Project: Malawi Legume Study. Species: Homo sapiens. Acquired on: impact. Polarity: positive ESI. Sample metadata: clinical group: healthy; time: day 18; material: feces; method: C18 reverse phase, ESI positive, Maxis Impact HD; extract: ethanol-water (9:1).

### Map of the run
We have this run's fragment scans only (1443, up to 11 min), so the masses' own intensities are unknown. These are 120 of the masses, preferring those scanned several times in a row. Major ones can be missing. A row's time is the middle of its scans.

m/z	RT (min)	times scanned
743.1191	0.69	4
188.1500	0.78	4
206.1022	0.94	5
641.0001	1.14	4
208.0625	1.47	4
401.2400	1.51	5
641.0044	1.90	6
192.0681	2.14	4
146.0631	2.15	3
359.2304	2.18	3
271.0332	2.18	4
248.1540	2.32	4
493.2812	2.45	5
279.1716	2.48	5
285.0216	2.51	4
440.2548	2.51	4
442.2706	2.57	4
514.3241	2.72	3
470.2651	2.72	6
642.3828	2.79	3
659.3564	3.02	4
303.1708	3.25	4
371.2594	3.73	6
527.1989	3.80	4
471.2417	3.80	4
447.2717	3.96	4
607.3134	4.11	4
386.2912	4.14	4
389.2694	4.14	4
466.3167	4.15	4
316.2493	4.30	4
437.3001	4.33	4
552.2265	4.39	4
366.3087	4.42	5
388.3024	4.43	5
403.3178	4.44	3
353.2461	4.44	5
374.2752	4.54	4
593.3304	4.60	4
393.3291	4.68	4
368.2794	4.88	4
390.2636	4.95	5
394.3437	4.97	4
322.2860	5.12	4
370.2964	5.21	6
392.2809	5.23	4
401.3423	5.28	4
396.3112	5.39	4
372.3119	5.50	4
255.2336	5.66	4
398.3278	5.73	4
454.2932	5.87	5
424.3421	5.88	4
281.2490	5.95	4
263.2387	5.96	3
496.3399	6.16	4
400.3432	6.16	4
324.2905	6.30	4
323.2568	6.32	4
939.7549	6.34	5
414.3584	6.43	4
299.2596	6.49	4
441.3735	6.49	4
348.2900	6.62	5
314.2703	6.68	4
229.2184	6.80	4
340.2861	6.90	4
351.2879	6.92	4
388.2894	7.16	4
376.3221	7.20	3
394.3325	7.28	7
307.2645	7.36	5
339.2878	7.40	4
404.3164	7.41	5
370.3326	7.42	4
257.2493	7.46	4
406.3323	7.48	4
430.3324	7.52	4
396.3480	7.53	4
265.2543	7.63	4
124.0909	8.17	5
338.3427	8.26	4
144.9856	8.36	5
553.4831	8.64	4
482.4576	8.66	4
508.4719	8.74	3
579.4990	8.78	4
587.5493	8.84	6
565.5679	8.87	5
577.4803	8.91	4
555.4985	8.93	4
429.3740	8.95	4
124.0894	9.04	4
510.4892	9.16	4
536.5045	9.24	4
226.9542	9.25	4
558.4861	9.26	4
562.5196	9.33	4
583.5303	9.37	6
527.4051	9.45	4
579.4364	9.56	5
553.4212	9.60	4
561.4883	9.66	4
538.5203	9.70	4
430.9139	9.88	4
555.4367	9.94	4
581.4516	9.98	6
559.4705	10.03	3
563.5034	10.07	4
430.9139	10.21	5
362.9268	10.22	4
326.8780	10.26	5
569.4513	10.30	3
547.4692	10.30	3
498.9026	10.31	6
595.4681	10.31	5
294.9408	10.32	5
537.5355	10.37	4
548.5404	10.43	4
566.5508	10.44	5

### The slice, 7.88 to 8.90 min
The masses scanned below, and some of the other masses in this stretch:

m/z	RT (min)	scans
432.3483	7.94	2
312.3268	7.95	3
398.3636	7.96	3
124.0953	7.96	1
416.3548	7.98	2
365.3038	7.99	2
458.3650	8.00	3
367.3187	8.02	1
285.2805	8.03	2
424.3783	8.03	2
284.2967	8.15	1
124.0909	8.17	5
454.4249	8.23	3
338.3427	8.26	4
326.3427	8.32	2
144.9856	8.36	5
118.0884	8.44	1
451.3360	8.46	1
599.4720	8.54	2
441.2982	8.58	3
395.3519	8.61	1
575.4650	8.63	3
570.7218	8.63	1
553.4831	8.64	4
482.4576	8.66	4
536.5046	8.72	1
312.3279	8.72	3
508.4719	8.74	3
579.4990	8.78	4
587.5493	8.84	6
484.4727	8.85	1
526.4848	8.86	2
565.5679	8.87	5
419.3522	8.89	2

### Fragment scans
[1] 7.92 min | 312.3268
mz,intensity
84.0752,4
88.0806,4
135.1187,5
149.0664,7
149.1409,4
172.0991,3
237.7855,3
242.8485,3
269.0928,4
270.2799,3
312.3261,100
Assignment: Best ion formula, uncertain: C20H42NO+. A better scan would help confirm this.

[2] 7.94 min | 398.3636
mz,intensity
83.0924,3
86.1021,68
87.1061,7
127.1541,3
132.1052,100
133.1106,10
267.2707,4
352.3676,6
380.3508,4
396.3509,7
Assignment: The ion is C24H48NO3+. Some main peaks are unassigned, so the spectrum may be mixed.

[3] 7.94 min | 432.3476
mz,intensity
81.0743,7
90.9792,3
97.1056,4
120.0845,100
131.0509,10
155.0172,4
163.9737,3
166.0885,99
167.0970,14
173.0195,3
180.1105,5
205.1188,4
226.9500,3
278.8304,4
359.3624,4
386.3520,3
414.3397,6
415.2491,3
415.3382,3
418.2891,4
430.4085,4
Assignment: The ion is C27H46NO3+. A better scan would help confirm this. Some main peaks are unassigned, so the spectrum may be mixed.

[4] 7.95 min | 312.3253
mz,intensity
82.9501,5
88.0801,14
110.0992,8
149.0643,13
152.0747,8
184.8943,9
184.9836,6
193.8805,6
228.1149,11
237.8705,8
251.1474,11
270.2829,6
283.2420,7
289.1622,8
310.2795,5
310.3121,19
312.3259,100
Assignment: Best ion formula, uncertain: C20H42NO+. A better scan would help confirm this.

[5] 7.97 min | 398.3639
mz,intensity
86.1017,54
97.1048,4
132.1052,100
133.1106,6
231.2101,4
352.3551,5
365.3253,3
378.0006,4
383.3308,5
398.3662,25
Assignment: The ion is C24H48NO3+. A better scan would help confirm this. Some main peaks are unassigned, so the spectrum may be mixed.

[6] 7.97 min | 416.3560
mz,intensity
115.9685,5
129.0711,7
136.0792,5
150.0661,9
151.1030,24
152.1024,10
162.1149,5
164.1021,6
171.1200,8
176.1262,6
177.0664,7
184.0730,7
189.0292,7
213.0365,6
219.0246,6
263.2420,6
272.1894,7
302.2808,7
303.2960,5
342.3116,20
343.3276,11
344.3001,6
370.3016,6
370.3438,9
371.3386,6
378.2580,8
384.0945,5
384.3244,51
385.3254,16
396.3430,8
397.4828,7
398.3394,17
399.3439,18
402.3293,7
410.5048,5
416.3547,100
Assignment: Best ion formula, uncertain: C27H46NO2+. A better scan would help confirm this.

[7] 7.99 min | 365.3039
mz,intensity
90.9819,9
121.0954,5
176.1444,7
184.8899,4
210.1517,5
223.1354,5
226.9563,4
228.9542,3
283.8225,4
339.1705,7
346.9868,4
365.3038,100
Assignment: The ion is C21H42NaO3+. Another ion of the same compound would help confirm this.

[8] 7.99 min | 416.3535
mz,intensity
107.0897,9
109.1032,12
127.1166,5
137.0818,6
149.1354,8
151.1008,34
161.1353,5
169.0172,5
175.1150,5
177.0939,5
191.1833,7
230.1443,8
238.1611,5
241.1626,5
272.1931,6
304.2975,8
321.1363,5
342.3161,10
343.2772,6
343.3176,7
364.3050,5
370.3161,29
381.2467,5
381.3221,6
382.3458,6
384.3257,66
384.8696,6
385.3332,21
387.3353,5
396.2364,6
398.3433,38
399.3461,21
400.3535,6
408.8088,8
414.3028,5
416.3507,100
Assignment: The ion is C27H46NO2+.
Candidates for C27H45NO2 [M+H]+, with the chance of each: Teinemine, CC1CCC(C(C)C2C(O)CC3C4CC=C5CC(O)CCC5(C)C4CCC32C)NC1: 10%; CC(C)CCCC(C)C1CCC2C3CCC4CC(=NO)C5OC5C4(C)C3CCC12C: 9%; CC(C)CCCC(C)C1CCC2C3CC(=NO)C4=CC(O)CCC4(C)C3CCC12C: 5%; not listed: 76%
Annotated peaks: 416.3507: C27H46NO2+ precursor; 398.3433: C27H44NO+ (H2O lost); 384.3257: C26H42NO+ (CH4O lost); 342.3161: C24H40N+ (C3H6O2 lost); 304.2975: C21H38N+ (C6H8O2 lost)

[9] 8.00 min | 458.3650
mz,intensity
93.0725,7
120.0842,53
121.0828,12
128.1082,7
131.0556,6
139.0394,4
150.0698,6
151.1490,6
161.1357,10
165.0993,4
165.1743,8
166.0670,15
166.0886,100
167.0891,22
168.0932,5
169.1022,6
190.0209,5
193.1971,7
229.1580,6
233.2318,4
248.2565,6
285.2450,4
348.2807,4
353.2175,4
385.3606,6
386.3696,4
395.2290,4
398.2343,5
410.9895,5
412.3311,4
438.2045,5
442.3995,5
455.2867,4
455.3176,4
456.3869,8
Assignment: Best ion formula, uncertain: C29H48NO3+. Some main peaks are unassigned, so the spectrum may be mixed.

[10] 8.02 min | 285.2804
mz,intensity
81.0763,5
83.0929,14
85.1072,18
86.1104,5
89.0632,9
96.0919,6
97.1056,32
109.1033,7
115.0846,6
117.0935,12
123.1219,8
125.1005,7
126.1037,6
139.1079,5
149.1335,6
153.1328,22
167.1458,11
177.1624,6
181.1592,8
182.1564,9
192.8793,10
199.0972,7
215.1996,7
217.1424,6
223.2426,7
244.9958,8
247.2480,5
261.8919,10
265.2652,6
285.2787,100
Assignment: Best ion formula, uncertain: C18H37O2+. A better scan would help confirm this. Some main peaks are unassigned, so the spectrum may be mixed.

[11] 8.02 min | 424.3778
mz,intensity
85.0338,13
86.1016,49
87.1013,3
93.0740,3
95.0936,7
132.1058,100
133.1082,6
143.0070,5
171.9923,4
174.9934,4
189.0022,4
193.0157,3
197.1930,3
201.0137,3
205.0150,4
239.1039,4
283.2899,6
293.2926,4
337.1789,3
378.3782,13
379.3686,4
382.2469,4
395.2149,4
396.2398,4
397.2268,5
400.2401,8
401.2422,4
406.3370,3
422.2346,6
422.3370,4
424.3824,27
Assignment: The ion is C26H50NO3+. A better scan would help confirm this. Some main peaks are unassigned, so the spectrum may be mixed.

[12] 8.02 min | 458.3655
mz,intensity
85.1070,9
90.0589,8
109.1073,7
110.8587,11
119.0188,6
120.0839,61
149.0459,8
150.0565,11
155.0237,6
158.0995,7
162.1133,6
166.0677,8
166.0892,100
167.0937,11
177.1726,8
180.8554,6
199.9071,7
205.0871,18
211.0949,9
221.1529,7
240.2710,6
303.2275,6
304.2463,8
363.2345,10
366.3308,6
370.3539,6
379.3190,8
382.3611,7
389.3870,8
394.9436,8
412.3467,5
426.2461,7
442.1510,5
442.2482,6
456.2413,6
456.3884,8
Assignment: Best ion formula, uncertain: C29H48NO3+. Some main peaks are unassigned, so the spectrum may be mixed.

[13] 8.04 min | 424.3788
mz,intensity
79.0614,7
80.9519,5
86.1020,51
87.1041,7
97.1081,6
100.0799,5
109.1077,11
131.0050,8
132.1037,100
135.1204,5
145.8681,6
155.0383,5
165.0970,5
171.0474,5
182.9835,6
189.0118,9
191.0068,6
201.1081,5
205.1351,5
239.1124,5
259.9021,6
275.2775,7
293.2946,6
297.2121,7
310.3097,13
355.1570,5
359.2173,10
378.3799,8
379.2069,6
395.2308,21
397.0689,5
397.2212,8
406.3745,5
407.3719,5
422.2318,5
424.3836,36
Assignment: The ion is C26H50NO3+. A better scan would help confirm this. Some main peaks are unassigned, so the spectrum may be mixed.

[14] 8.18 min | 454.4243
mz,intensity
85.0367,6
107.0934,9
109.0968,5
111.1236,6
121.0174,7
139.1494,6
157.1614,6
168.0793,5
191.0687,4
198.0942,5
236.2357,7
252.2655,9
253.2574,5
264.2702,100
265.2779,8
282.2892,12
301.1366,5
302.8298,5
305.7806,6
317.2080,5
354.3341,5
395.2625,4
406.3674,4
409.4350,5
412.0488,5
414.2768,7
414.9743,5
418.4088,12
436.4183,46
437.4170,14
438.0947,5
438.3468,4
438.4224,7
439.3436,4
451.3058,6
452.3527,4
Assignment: Likely the lipid Cer 28:1;O2 (C28H55NO3, [M+H]+).
Annotated peaks: 436.4183: C28H54NO2+ (H2O lost); 406.3674: C26H48NO2+; 354.3341: C22H44NO2+ (C6H12O lost); 264.2702: C18H34N+ (C10H22O3 lost); 236.2357: C16H30N+; 139.1494: C10H19+

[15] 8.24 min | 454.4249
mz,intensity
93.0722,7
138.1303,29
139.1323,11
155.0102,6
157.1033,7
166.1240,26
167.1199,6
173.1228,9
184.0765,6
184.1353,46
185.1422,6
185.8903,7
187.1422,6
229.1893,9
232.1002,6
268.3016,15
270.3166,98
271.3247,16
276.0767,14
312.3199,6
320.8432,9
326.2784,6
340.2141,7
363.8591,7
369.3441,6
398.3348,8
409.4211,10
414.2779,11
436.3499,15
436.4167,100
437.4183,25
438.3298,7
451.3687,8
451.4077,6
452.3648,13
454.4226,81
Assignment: Best ion formula, uncertain: C28H56NO3+.
Candidates for C28H55NO3 [M+H]+, with the chance of each: 10-(octadecylamino)-10-oxodecanoic acid, CCCCCCCCCCCCCCCCCCNC(=O)CCCCCCCCC(=O)O: 7%; not listed: 93%
Annotated peaks: 454.4226: C28H56NO3+ precursor; 436.4167: C28H54NO2+ (H2O lost); 270.3166: C18H40N+ (C10H16O3 lost); 268.3016: C18H38N+ (C10H18O3 lost); 166.1240: C10H16NO+

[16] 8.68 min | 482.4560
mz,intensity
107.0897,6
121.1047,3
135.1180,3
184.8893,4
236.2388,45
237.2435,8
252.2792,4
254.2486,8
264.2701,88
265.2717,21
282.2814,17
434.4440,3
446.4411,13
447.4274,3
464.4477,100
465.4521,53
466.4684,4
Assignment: Cer 30:1;O2, C30H59NO3, [M+H]+; ceramide by its class-specific fragments. Sum composition; the individual chains are not resolved.
Annotated peaks: 464.4477: C30H58NO2+ (H2O lost); 282.2814: C18H36NO+; 264.2701: C18H34N+; 254.2486: C16H32NO+; 236.2388: C16H30N+

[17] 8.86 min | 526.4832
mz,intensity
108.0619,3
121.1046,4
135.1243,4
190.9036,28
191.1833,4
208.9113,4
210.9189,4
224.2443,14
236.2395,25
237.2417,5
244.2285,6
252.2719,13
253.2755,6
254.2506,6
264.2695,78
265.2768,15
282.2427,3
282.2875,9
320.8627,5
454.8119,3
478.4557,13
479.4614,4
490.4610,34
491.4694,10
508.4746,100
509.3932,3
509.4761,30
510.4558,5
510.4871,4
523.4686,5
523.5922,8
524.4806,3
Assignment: The ion is C32H64NO4+.
Annotated peaks: 510.4558: C31H60NO4+ (CH4 lost); 508.4746: C32H62NO3+ (H2O lost); 490.4610: C32H60NO2+ (2 H2O lost); 264.2695: C18H34N+; 244.2285: C14H30NO2+; 236.2395: C16H30N+

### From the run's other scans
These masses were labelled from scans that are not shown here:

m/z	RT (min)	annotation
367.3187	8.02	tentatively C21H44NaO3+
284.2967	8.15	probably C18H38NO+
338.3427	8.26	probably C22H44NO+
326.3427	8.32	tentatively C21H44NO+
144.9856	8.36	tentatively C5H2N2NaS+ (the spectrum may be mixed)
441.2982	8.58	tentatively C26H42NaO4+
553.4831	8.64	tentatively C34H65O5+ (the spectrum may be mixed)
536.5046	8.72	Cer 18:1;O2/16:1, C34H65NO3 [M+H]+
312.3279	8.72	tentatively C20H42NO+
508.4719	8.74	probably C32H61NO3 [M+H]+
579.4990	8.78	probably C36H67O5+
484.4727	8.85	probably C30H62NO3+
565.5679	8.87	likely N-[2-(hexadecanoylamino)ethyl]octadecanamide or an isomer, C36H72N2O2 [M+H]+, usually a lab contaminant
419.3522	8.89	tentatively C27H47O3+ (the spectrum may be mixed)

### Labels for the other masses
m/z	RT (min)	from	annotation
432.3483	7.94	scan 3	probably C27H46NO3+ (the spectrum may be mixed)
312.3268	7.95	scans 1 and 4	tentatively C20H42NO+
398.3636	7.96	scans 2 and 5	probably C24H48NO3+ (the spectrum may be mixed)
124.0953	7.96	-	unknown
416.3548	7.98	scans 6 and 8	tentatively C27H46NO2+
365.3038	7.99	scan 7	probably C21H42NaO3+
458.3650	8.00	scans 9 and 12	tentatively C29H48NO3+ (the spectrum may be mixed)
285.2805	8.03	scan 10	tentatively C18H37O2+ (the spectrum may be mixed)
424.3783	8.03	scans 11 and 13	probably C26H50NO3+ (the spectrum may be mixed)
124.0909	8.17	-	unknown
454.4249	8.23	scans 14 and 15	likely Cer 28:1;O2, C28H55NO3 [M+H]+
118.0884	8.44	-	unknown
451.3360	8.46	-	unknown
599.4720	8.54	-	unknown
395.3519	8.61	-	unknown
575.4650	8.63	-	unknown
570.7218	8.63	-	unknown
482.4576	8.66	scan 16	Cer 30:1;O2, C30H59NO3 [M+H]+
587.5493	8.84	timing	probably [M+Na]+ of the molecule that gives 565.5679 (likely N-[2-(hexadecanoylamino)ethyl]octadecanamide or an isomer), usually a lab contaminant
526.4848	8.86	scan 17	C32H64NO4+

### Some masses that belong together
- At 8.87 min, 2 masses probably come from one molecule, likely N-[2-(hexadecanoylamino)ethyl]octadecanamide or an isomer (C36H72N2O2), usually a lab contaminant: 565.5679 [M+H]+ and 587.5493 [M+Na]+.